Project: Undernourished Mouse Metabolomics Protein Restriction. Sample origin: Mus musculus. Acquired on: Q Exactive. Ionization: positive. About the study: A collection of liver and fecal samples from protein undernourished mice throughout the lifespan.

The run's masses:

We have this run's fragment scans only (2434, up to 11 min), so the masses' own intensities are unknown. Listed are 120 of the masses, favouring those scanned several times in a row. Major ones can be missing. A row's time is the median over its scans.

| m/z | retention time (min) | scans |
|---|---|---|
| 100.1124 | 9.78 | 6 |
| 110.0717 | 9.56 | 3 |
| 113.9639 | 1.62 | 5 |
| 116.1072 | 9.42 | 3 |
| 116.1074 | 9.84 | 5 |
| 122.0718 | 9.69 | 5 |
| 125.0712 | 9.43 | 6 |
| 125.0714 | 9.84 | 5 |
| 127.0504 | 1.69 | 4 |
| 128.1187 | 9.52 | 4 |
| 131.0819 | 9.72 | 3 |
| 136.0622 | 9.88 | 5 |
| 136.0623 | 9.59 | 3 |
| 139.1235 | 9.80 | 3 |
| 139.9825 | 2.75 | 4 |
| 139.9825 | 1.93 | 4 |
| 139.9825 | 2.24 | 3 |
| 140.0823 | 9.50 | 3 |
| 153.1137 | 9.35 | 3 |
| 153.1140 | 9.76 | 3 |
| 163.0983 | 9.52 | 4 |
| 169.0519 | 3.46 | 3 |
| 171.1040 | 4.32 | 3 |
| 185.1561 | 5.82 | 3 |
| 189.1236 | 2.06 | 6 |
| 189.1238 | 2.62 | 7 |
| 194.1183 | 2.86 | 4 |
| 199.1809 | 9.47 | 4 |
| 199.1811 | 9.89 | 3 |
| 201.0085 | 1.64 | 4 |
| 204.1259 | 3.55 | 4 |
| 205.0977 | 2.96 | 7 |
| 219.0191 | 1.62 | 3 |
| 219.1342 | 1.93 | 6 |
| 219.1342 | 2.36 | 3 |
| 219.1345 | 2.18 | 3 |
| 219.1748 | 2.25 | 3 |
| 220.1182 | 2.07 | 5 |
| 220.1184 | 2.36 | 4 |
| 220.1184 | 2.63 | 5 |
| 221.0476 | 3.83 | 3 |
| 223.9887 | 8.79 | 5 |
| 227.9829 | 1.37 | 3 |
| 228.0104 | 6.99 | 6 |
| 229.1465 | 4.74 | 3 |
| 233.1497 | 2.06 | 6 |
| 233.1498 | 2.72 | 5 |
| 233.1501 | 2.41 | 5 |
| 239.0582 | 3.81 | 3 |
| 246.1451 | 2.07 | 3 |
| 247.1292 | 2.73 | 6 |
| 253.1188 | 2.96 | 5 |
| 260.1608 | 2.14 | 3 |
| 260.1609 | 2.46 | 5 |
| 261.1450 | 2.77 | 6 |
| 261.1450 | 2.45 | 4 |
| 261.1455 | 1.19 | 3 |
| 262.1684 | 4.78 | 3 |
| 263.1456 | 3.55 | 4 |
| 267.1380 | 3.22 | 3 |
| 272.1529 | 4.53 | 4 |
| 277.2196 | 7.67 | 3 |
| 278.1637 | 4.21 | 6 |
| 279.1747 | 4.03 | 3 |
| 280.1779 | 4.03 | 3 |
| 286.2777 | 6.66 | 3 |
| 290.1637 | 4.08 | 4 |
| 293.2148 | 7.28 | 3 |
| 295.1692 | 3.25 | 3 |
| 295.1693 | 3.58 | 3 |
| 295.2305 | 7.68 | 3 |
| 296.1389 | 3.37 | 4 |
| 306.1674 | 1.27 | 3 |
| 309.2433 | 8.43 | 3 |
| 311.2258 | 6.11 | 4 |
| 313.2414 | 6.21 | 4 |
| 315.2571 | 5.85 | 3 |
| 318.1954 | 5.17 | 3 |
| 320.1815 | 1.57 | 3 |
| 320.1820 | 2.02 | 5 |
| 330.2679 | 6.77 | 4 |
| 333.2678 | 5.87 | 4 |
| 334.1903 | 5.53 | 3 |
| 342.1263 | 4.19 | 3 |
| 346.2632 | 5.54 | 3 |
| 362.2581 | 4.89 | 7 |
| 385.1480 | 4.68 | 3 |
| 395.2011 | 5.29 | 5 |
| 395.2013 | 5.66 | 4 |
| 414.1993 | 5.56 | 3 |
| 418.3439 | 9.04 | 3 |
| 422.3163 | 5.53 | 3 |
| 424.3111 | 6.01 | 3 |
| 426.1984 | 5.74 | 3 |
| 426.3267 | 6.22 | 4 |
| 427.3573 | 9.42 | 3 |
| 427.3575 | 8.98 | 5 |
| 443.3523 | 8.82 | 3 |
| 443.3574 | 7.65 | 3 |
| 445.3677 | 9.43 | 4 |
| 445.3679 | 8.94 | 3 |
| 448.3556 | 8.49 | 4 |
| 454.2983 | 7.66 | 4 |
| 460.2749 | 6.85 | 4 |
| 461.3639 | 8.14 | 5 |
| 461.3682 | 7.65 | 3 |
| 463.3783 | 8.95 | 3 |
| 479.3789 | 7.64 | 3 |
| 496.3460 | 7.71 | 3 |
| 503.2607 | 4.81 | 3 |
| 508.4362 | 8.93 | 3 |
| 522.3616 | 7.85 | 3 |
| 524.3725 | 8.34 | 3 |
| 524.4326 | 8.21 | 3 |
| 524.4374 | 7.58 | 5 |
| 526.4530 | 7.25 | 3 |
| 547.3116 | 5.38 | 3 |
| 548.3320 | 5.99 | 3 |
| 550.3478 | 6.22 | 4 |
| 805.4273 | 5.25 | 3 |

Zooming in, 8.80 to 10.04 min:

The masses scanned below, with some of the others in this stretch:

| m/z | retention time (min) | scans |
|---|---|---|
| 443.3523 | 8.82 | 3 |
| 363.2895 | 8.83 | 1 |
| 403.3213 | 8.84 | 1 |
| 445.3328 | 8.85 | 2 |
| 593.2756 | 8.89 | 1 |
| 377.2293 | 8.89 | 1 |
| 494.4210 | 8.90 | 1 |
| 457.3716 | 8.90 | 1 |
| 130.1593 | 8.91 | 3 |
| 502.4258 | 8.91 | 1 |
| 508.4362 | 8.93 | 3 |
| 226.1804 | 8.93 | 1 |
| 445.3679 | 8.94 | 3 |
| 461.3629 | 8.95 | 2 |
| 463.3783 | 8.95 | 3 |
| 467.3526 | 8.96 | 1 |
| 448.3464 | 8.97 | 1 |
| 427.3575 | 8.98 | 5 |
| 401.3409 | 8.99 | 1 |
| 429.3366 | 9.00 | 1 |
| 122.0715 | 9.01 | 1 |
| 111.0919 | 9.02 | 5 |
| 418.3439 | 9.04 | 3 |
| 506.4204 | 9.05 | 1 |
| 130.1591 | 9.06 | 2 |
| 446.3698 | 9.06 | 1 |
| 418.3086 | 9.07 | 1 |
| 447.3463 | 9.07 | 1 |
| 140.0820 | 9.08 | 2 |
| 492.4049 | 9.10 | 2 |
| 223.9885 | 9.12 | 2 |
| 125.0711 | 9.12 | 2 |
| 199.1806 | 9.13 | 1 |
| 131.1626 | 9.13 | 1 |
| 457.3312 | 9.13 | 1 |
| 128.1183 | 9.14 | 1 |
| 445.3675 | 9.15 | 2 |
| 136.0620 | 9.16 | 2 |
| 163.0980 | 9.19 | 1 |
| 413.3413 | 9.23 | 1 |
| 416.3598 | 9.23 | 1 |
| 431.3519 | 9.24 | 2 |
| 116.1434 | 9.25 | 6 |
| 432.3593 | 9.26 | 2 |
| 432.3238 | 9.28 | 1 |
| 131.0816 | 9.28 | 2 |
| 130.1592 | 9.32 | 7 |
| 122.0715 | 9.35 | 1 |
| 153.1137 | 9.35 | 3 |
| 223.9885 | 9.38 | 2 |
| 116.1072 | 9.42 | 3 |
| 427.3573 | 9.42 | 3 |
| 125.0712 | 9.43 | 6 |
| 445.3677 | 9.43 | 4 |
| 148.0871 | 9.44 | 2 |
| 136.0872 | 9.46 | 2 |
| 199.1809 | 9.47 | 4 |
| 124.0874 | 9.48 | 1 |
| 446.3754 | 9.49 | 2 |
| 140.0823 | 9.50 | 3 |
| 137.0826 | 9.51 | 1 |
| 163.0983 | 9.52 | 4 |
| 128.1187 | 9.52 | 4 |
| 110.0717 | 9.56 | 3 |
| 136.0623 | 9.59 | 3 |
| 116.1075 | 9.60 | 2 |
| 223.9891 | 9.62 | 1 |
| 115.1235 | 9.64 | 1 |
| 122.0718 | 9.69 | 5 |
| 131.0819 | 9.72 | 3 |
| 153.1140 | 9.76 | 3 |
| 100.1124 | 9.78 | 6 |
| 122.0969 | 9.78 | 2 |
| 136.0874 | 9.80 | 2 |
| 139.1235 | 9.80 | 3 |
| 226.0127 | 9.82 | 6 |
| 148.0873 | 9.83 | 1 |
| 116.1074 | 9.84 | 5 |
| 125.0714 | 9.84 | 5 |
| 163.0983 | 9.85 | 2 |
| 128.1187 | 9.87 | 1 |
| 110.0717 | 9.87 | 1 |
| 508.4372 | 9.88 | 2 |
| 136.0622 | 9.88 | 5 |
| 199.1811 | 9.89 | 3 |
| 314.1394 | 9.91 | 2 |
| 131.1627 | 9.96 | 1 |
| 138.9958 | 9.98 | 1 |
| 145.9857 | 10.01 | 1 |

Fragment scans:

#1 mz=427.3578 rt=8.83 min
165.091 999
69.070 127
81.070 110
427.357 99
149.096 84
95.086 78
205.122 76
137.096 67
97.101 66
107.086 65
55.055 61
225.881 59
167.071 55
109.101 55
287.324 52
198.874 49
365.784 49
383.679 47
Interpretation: The ion is C29H47O2+.
Candidates for C29H46O2 [M+H]+, with the chance of each:
CC(C)=CCCC(C)=CCCC(C)CCCC1(C)CCc2c(C)c(O)c(C)c(C)c2O1 (46%)
CC(C)=CCCC(C)=CCCC(C)=CCCC(C)CCc1c(C)c(O)c(C)c(C)c1O (6%)
other (48%)
Fragment ions:
427.357 C29H47O2+ precursor
205.122 C13H17O2+
165.091 C10H13O2+
149.096 C10H13O+
137.096 C9H13O+
109.101 C8H13+
107.086 C8H11+
97.101 C7H13+
95.086 C7H11+
81.070 C6H9+
69.070 C5H9+
55.055 C4H7+

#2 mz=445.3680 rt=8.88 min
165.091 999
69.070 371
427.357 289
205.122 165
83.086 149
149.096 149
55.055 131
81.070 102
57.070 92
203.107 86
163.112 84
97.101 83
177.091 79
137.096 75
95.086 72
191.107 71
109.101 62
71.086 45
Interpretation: The ion is C29H49O3+.
Fragment ions:
427.357 C29H47O2+ (loss of H2O)
205.122 C13H17O2+
203.107 C13H15O2+
191.107 C12H15O2+
177.091 C11H13O2+
165.091 C10H13O2+
163.112 C11H15O+
149.096 C10H13O+
137.096 C9H13O+
109.101 C8H13+
97.101 C7H13+
95.086 C7H11+
83.086 C6H11+
81.070 C6H9+
71.086 C5H11+
69.070 C5H9+
57.070 C4H9+
55.055 C4H7+

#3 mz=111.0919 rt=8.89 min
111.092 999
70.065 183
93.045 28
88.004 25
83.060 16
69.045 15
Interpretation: The ion is C6H11N2+.
Fragment ions:
111.092 C6H11N2+ precursor
83.060 C4H7N2+ (loss of C2H4)
70.065 C4H8N+ (loss of C2H3N)
69.045 C3H5N2+ (loss of C3H6)

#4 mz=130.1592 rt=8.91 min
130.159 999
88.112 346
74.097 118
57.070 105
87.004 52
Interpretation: The ion is C8H20N+.
Fragment ions:
130.159 C8H20N+ precursor
88.112 C5H14N+ (loss of C3H6)
74.097 C4H12N+ (loss of C4H8)
57.070 C4H9+ (loss of C4H11N)

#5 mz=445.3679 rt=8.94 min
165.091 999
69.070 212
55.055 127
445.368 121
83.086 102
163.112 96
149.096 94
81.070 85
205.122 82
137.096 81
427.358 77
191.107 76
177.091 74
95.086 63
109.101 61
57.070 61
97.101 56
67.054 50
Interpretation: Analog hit: alpha-TOCHOPHERYL ACETATE | CC(=O)Oc1c(C)c(C)c2c(c1C)CCC(C)(CCCC(C)CCCC(C)CCCC(C)C)O2 | [M+H]+ | delta -28.0313 | -C2H4. Ion C29H49O3+, neutral C29H48O3. The formula is firmer than the structure.
Fragment ions:
445.368 C29H49O3+ precursor
165.091 C10H13O2+
149.096 C10H13O+
137.096 C9H13O+
109.101 C8H13+
97.101 C7H13+
95.086 C7H11+
83.086 C6H11+
81.070 C6H9+
69.070 C5H9+
67.054 C5H7+
57.070 C4H9+
55.055 C4H7+

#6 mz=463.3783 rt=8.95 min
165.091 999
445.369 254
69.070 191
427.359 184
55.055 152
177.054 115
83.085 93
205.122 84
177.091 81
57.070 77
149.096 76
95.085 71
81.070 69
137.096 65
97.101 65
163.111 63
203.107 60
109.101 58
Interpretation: The ion is C29H51O4+. Class: Prenol lipids.
Fragment ions:
445.369 C29H49O3+ (loss of H2O)
427.359 C29H47O2+ (loss of 2 H2O)
205.122 C13H17O2+
203.107 C13H15O2+
177.091 C11H13O2+
177.054 C10H9O3+
165.091 C10H13O2+
163.111 C11H15O+
149.096 C10H13O+
137.096 C9H13O+
109.101 C8H13+
97.101 C7H13+
95.085 C7H11+
83.085 C6H11+
81.070 C6H9+
69.070 C5H9+
57.070 C4H9+
55.055 C4H7+

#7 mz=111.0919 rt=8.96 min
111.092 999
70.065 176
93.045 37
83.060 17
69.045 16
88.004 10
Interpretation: The ion is C6H11N2+.
Fragment ions:
111.092 C6H11N2+ precursor
83.060 C4H7N2+ (loss of C2H4)
70.065 C4H8N+ (loss of C2H3N)
69.045 C3H5N2+ (loss of C3H6)

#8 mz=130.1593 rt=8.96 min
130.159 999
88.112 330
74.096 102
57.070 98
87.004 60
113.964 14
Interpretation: The ion is C8H20N+. Class: Organonitrogen compounds.
Fragment ions:
130.159 C8H20N+ precursor
88.112 C5H14N+ (loss of C3H6)
74.096 C4H12N+ (loss of C4H8)
57.070 C4H9+ (loss of C4H11N)

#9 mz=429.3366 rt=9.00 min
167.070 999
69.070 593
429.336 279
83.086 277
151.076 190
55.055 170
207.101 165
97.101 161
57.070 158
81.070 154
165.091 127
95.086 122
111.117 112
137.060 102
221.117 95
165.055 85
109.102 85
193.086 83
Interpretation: The ion is C28H45O3+.
Fragment ions:
429.336 C28H45O3+ precursor
221.117 C13H17O3+
207.101 C12H15O3+
193.086 C11H13O3+
167.070 C9H11O3+
165.091 C10H13O2+
165.055 C9H9O3+
151.076 C9H11O2+
137.060 C8H9O2+
111.117 C8H15+
109.102 C8H13+
97.101 C7H13+
95.086 C7H11+
83.086 C6H11+
81.070 C6H9+
69.070 C5H9+
57.070 C4H9+
55.055 C4H7+

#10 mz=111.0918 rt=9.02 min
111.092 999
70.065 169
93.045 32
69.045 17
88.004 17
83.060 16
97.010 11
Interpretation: The ion is C6H11N2+.
Fragment ions:
111.092 C6H11N2+ precursor
83.060 C4H7N2+ (loss of C2H4)
70.065 C4H8N+ (loss of C2H3N)
69.045 C3H5N2+ (loss of C3H6)

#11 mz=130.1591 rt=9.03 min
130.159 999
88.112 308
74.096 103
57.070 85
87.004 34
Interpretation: The ion is C8H20N+.
Fragment ions:
130.159 C8H20N+ precursor
88.112 C5H14N+ (loss of C3H6)
74.096 C4H12N+ (loss of C4H8)
57.070 C4H9+ (loss of C4H11N)

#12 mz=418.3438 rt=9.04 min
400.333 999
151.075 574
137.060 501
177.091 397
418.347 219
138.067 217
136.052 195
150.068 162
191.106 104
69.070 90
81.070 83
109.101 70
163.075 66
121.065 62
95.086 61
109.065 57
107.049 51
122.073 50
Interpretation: Level 4: C25H43N3O2 | [M+H]+.
Fragment ions:
418.347 C25H44N3O2+ precursor
400.333 C25H42N3O+ (loss of H2O)
177.091 C11H13O2+
163.075 C10H11O2+
151.075 C9H11O2+
138.067 C6H8N3O+
137.060 C8H9O2+
121.065 C8H9O+
109.101 C8H13+
109.065 C7H9O+
107.049 C7H7O+
95.086 C7H11+
81.070 C6H9+
69.070 C5H9+

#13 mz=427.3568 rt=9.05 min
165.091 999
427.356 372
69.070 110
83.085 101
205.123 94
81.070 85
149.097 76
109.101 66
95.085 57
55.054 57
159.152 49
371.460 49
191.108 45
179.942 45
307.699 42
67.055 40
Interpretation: Comes out with scan 5, and together they fit one molecule, C29H48O3, as [M+H]+ there and [M+H-H2O]+ here. So this ion is probably C29H47O2+.
Candidates for C29H46O2 [M+H]+, with the chance of each:
CC(C)=CCCC(C)=CCCC(C)CCCC1(C)CCc2c(C)c(O)c(C)c(C)c2O1 (46%)
CC(C)=CCCC(C)=CCCC(C)=CCCC(C)CCc1c(C)c(O)c(C)c(C)c1O (6%)
other (48%)
Fragment ions:
427.356 C29H47O2+ precursor
205.123 C13H17O2+
191.108 C12H15O2+
165.091 C10H13O2+
149.097 C10H13O+
109.101 C8H13+
95.085 C7H11+
83.085 C6H11+
81.070 C6H9+
69.070 C5H9+
67.055 C5H7+
55.054 C4H7+

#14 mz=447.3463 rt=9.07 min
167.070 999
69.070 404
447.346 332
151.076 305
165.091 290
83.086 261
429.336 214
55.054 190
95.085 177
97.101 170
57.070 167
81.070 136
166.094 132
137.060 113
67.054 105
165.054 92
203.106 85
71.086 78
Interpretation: The ion is C28H47O4+.
Fragment ions:
447.346 C28H47O4+ precursor
429.336 C28H45O3+ (loss of H2O)
203.106 C13H15O2+
167.070 C9H11O3+
165.091 C10H13O2+
165.054 C9H9O3+
151.076 C9H11O2+
137.060 C8H9O2+
97.101 C7H13+
95.085 C7H11+
83.086 C6H11+
81.070 C6H9+
71.086 C5H11+
69.070 C5H9+
67.054 C5H7+
57.070 C4H9+
55.054 C4H7+

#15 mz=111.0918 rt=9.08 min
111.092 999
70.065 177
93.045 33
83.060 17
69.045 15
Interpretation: The ion is C6H11N2+.
Fragment ions:
111.092 C6H11N2+ precursor
83.060 C4H7N2+ (loss of C2H4)
70.065 C4H8N+ (loss of C2H3N)
69.045 C3H5N2+ (loss of C3H6)

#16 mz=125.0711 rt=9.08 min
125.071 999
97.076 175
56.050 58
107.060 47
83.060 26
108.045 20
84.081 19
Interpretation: Likely formula C6H8N2O ([M+H]+, ion C6H9N2O+).
Fragment ions:
125.071 C6H9N2O+ precursor
108.045 C6H6NO+ (loss of NH3)
107.060 C6H7N2+ (loss of H2O)
97.076 C5H9N2+ (loss of CO)
83.060 C4H7N2+ (loss of C2H2O)
56.050 C3H6N+ (loss of C3H3NO)

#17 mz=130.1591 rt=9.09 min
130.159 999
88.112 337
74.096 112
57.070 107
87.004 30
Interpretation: The ion is C8H20N+.
Fragment ions:
130.159 C8H20N+ precursor
88.112 C5H14N+ (loss of C3H6)
74.096 C4H12N+ (loss of C4H8)
57.070 C4H9+ (loss of C4H11N)

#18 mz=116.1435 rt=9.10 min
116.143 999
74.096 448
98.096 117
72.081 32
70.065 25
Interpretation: Likely formula C7H17N ([M+H]+, ion C7H18N+).
Candidates for C7H17N [M+H]+, with the chance of each:
N,N-diethylpropan-2-amine, CCN(CC)C(C)C (10%)
CCCN(CC)CC (6%)
other (84%)
Fragment ions:
116.143 C7H18N+ precursor
74.096 C4H12N+ (loss of C3H6)
72.081 C4H10N+ (loss of C3H8)

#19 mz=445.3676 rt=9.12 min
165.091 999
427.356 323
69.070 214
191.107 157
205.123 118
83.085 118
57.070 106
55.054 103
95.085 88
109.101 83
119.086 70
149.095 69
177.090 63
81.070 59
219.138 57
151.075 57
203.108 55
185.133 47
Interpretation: The ion is C29H49O3+. Possibly formed in the source.
Fragment ions:
427.356 C29H47O2+ (loss of H2O)
219.138 C14H19O2+
205.123 C13H17O2+
203.108 C13H15O2+
191.107 C12H15O2+
185.133 C14H17+
177.090 C11H13O2+
165.091 C10H13O2+
151.075 C9H11O2+
149.095 C10H13O+
119.086 C9H11+
109.101 C8H13+
95.085 C7H11+
83.085 C6H11+
81.070 C6H9+
69.070 C5H9+
57.070 C4H9+
55.054 C4H7+

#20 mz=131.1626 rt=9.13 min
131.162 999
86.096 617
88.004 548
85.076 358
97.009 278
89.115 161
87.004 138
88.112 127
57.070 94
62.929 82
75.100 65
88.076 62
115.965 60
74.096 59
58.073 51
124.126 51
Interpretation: The ion is C8H20N+. What was isolated is the M+1 isotope of that ion.

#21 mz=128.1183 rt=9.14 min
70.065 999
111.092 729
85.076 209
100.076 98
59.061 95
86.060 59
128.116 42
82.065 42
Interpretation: Likely formula C6H13N3 ([M+H]+, ion C6H14N3+).
Candidates for C6H13N3 [M+H]+, with the chance of each:
2-(2-methyl-4,5-dihydroimidazol-1-yl)ethanamine, CC1=NCCN1CCN (23%)
(2-methyl-1,4,5,6-tetrahydropyrimidin-6-yl)methanamine, CC1=NCCC(CN)N1 (6%)
2,6-dimethyl-1,4,5,6-tetrahydropyrimidin-4-amine, CC1=NC(N)CC(C)N1 (4%)
other (67%)
Fragment ions:
111.092 C6H11N2+ (loss of NH3)
85.076 C4H9N2+ (loss of C2H5N)
82.065 C5H8N+ (loss of CH6N2)
70.065 C4H8N+ (loss of C2H6N2)
59.061 C2H7N2+ (loss of C4H7N)

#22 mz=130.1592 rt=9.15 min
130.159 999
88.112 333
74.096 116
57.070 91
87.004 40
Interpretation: The ion is C8H20N+.
Fragment ions:
130.159 C8H20N+ precursor
88.112 C5H14N+ (loss of C3H6)
74.096 C4H12N+ (loss of C4H8)
57.070 C4H9+ (loss of C4H11N)

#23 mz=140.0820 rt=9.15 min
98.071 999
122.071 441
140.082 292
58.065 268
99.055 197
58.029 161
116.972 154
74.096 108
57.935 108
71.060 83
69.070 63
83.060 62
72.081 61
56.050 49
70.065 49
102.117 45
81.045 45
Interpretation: Likely formula C6H9N3O ([M+H]+, ion C6H10N3O+).
Fragment ions:
140.082 C6H10N3O+ precursor
122.071 C6H8N3+ (loss of H2O)
99.055 C4H7N2O+ (loss of C2H3N)
98.071 C4H8N3+ (loss of C2H2O)
83.060 C4H7N2+ (loss of C2H3NO)
81.045 C4H5N2+ (loss of C2H5NO)
72.081 C4H10N+ (loss of C2N2O)
71.060 C3H7N2+ (loss of C3H3NO)
70.065 C4H8N+ (loss of C2H2N2O)
69.070 C5H9+ (loss of CHN3O)
58.065 C3H8N+ (loss of C3H2N2O)
58.029 C2H4NO+ (loss of C4H6N2)
56.050 C3H6N+ (loss of C3H4N2O)

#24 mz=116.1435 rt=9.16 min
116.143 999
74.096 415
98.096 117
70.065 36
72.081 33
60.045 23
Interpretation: Likely formula C7H17N ([M+H]+, ion C7H18N+). Class: Organonitrogen compounds.
Candidates for C7H17N [M+H]+, with the chance of each:
N,N-diethylpropan-2-amine, CCN(CC)C(C)C (10%)
CCCN(CC)CC (6%)
other (84%)
Fragment ions:
116.143 C7H18N+ precursor
74.096 C4H12N+ (loss of C3H6)
72.081 C4H10N+ (loss of C3H8)

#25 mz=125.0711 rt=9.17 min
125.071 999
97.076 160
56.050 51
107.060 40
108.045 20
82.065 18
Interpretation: Likely formula C6H8N2O ([M+H]+, ion C6H9N2O+).
Fragment ions:
125.071 C6H9N2O+ precursor
108.045 C6H6NO+ (loss of NH3)
107.060 C6H7N2+ (loss of H2O)
97.076 C5H9N2+ (loss of CO)
82.065 C5H8N+ (loss of HNCO)
56.050 C3H6N+ (loss of C3H3NO)

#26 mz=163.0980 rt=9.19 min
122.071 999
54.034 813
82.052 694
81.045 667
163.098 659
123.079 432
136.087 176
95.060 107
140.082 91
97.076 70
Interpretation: The ion is C8H11N4+.
Fragment ions:
163.098 C8H11N4+ precursor
136.087 C7H10N3+ (loss of HCN)
123.079 C6H9N3+•
122.071 C6H8N3+ (loss of C2H3N)
97.076 C5H9N2+ (loss of C3H2N2)
95.060 C5H7N2+ (loss of C3H4N2)
81.045 C4H5N2+ (loss of C4H6N2)
54.034 C3H4N+

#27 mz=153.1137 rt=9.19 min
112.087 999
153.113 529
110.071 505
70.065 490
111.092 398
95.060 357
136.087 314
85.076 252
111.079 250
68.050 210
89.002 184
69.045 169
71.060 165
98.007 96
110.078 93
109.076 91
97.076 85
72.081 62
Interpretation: The ion is C7H13N4+.
Fragment ions:
153.113 C7H13N4+ precursor
136.087 C7H10N3+ (loss of NH3)
112.087 C5H10N3+ (loss of C2H3N)
111.092 C6H11N2+ (loss of CH2N2)
110.071 C5H8N3+ (loss of C2H5N)
109.076 C6H9N2+ (loss of CH4N2)
97.076 C5H9N2+ (loss of C2H4N2)
95.060 C5H7N2+ (loss of C2H6N2)
85.076 C4H9N2+ (loss of C3H4N2)
72.081 C4H10N+ (loss of C3H3N3)
71.060 C3H7N2+ (loss of C4H6N2)
70.065 C4H8N+ (loss of C3H5N3)
69.045 C3H5N2+ (loss of C4H8N2)
68.050 C4H6N+ (loss of C3H7N3)

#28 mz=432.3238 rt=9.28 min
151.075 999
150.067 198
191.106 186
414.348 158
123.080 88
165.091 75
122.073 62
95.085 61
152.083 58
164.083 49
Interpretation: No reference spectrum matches. Candidate ion formulas, none certain: C25H42N3O3+, score 0.40; C23H47NO4P+, score 0.13. Fragments with one fitting formula: 95.085 C7H11+.

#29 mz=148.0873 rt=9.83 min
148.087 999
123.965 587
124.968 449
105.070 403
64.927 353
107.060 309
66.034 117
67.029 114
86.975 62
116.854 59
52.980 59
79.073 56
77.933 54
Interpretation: The ion is C8H10N3+.

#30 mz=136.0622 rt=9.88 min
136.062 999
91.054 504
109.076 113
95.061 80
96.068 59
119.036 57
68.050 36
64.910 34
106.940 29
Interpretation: The ion is C5H6N5+.

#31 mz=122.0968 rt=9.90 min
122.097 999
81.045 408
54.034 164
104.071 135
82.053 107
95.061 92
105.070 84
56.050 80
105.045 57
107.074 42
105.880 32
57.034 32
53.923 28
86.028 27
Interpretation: Likely formula C8H11N ([M+H]+, ion C8H12N+).

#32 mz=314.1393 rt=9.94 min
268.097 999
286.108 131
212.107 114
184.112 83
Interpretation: [M+H]+ of C18H19NO4; best candidate, uncertain: Coumarin 314, CCOC(=O)c1cc2cc3c4c(c2oc1=O)CCCN4CCC3. Class: Coumarins and derivatives.
Candidates for C18H19NO4 [M+H]+, with the chance of each:
Coumarin 314, CCOC(=O)c1cc2cc3c4c(c2oc1=O)CCCN4CCC3 (52%)
other (48%)
Fragment ions:
286.108 C16H16NO4+ (loss of C2H4)
268.097 C16H14NO3+ (loss of C2H6O)
212.107 C14H14NO+
184.112 C13H14N+

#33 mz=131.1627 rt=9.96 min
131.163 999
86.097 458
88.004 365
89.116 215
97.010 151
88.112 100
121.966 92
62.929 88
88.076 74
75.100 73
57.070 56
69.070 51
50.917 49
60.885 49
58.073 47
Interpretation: The ion is C8H20N+. What was isolated is the M+1 isotope of that ion.

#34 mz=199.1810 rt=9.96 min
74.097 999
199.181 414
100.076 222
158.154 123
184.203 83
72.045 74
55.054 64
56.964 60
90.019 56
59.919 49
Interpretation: Likely formula C11H22N2O ([M+H]+, ion C11H23N2O+).
Candidates for C11H22N2O [M+H]+, with the chance of each:
3-cyclohexyl-1,1-diethylurea, CCN(CC)C(=O)NC1CCCCC1 (36%)
other (64%)
Fragment ions:
199.181 C11H23N2O+ precursor
158.154 C9H20NO+ (loss of C2H3N)
100.076 C5H10NO+ (loss of C6H13N)
74.097 C4H12N+
72.045 C3H6NO+
55.054 C4H7+

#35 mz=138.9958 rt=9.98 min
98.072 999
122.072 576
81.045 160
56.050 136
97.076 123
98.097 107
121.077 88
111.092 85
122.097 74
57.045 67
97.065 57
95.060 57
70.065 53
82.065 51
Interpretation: Likely inorganic or metal-containing ion. A better scan would help confirm this.

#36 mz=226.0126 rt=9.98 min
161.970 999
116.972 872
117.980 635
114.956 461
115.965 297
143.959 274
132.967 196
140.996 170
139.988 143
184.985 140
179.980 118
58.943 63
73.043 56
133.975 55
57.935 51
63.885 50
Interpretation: Likely inorganic or metal-containing ion.

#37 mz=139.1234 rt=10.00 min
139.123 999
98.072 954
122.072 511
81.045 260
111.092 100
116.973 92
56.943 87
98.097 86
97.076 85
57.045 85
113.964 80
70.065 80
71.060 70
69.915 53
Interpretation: Likely formula C8H14N2 ([M+H]+, ion C8H15N2+).

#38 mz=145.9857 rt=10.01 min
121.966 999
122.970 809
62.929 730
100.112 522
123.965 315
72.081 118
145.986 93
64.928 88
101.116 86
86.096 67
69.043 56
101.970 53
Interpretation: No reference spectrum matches. No confident formula.

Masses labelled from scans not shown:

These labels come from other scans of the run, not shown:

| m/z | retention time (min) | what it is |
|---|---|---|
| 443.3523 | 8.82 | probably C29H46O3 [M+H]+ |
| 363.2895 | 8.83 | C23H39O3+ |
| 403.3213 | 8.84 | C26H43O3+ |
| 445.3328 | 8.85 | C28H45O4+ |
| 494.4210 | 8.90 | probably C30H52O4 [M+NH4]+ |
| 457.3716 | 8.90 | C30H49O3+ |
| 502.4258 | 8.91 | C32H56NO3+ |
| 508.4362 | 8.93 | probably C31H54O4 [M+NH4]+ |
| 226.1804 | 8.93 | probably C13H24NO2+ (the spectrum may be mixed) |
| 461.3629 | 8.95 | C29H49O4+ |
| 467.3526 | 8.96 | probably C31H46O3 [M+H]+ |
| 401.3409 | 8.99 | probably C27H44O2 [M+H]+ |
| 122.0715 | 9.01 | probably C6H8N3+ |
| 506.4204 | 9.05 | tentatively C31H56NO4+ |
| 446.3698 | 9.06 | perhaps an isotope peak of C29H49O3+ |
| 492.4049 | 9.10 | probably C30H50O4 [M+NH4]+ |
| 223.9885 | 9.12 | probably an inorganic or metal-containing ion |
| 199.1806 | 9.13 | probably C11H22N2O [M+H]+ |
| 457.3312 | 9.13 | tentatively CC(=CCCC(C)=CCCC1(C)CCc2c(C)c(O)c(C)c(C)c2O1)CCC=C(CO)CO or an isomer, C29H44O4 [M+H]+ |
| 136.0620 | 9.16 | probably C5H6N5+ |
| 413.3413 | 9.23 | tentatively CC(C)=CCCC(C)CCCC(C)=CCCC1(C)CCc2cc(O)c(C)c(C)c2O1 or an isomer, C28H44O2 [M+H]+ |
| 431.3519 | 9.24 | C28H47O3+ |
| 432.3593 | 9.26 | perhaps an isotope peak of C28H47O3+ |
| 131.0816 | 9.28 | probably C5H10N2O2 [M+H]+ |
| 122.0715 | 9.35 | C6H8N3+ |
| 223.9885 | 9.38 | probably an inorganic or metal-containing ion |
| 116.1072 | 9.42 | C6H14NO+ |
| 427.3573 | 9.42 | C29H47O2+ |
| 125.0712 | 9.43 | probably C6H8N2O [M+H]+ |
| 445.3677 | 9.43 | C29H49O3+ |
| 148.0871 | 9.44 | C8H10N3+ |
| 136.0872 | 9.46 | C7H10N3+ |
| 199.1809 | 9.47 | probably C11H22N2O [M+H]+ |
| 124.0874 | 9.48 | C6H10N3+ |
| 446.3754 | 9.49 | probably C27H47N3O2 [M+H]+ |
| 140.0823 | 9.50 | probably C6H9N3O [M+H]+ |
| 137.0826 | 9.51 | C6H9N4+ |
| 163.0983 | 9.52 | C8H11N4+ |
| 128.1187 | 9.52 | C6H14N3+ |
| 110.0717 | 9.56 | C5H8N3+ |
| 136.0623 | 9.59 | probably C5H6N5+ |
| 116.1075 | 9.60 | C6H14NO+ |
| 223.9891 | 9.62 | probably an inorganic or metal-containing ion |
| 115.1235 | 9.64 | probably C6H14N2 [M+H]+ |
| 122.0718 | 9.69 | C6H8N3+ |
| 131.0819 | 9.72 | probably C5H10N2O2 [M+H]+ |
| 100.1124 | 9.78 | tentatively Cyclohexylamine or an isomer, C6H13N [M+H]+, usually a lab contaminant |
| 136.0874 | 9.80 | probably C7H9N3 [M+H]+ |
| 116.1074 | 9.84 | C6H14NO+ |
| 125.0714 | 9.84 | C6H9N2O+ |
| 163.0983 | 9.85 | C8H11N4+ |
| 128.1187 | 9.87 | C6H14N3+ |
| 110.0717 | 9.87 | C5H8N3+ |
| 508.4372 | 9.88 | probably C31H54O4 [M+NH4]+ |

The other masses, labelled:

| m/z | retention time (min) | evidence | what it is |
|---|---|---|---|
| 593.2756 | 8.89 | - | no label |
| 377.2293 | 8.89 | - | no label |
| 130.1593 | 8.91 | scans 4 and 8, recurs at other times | C8H20N+ (perhaps background, or a peak's tail) |
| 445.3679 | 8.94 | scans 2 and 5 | probably C29H48O3 [M+H]+ |
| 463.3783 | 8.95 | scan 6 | C29H51O4+ |
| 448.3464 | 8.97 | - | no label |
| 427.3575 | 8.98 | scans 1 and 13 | C29H47O2+ |
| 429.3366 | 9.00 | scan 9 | C28H45O3+ |
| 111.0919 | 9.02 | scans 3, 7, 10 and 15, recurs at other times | C6H11N2+ (perhaps background, or a peak's tail) |
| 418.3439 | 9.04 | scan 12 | probably C25H43N3O2 [M+H]+ |
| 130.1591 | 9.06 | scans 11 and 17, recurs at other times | C8H20N+ (perhaps background, or a peak's tail) |
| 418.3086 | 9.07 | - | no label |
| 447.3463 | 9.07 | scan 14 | C28H47O4+ |
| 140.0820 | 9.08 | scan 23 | probably C6H9N3O [M+H]+ |
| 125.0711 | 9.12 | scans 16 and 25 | probably C6H8N2O [M+H]+ |
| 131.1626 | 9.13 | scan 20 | perhaps an isotope peak of C8H20N+ |
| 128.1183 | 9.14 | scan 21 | probably C6H13N3 [M+H]+ |
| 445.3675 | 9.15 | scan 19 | C29H49O3+ |
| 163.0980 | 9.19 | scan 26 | C8H11N4+ |
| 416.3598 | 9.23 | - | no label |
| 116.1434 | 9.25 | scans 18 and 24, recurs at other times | probably C7H17N [M+H]+ (perhaps background, or a peak's tail) |
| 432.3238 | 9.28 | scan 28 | no label |
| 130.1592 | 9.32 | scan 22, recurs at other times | C8H20N+ (perhaps background, or a peak's tail) |
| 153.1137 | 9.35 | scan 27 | C7H13N4+ |
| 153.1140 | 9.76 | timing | probably [M+NH4]+ of the molecule that gives 136.0874 (C7H9N3) |
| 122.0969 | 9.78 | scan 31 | probably C8H11N [M+H]+ |
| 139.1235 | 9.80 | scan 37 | probably C8H14N2 [M+H]+ |
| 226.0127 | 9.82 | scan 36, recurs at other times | probably an inorganic or metal-containing ion (perhaps background, or a peak's tail) |
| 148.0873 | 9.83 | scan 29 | probably C8H10N3+ |
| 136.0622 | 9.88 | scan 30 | probably C5H6N5+ |
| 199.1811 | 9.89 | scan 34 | probably C11H22N2O [M+H]+ |
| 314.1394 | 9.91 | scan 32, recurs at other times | tentatively Coumarin 314, C18H19NO4 [M+H]+, usually a lab contaminant (perhaps background, or a peak's tail) |
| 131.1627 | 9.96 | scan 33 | perhaps an isotope peak of C8H20N+ |
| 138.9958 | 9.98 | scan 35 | probably an inorganic or metal-containing ion |
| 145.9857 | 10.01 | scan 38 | no label |

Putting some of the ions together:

- At 9.80 min, 2 masses probably come from one molecule, C7H9N3: 136.0874 [M+H]+ and 153.1140 [M+NH4]+.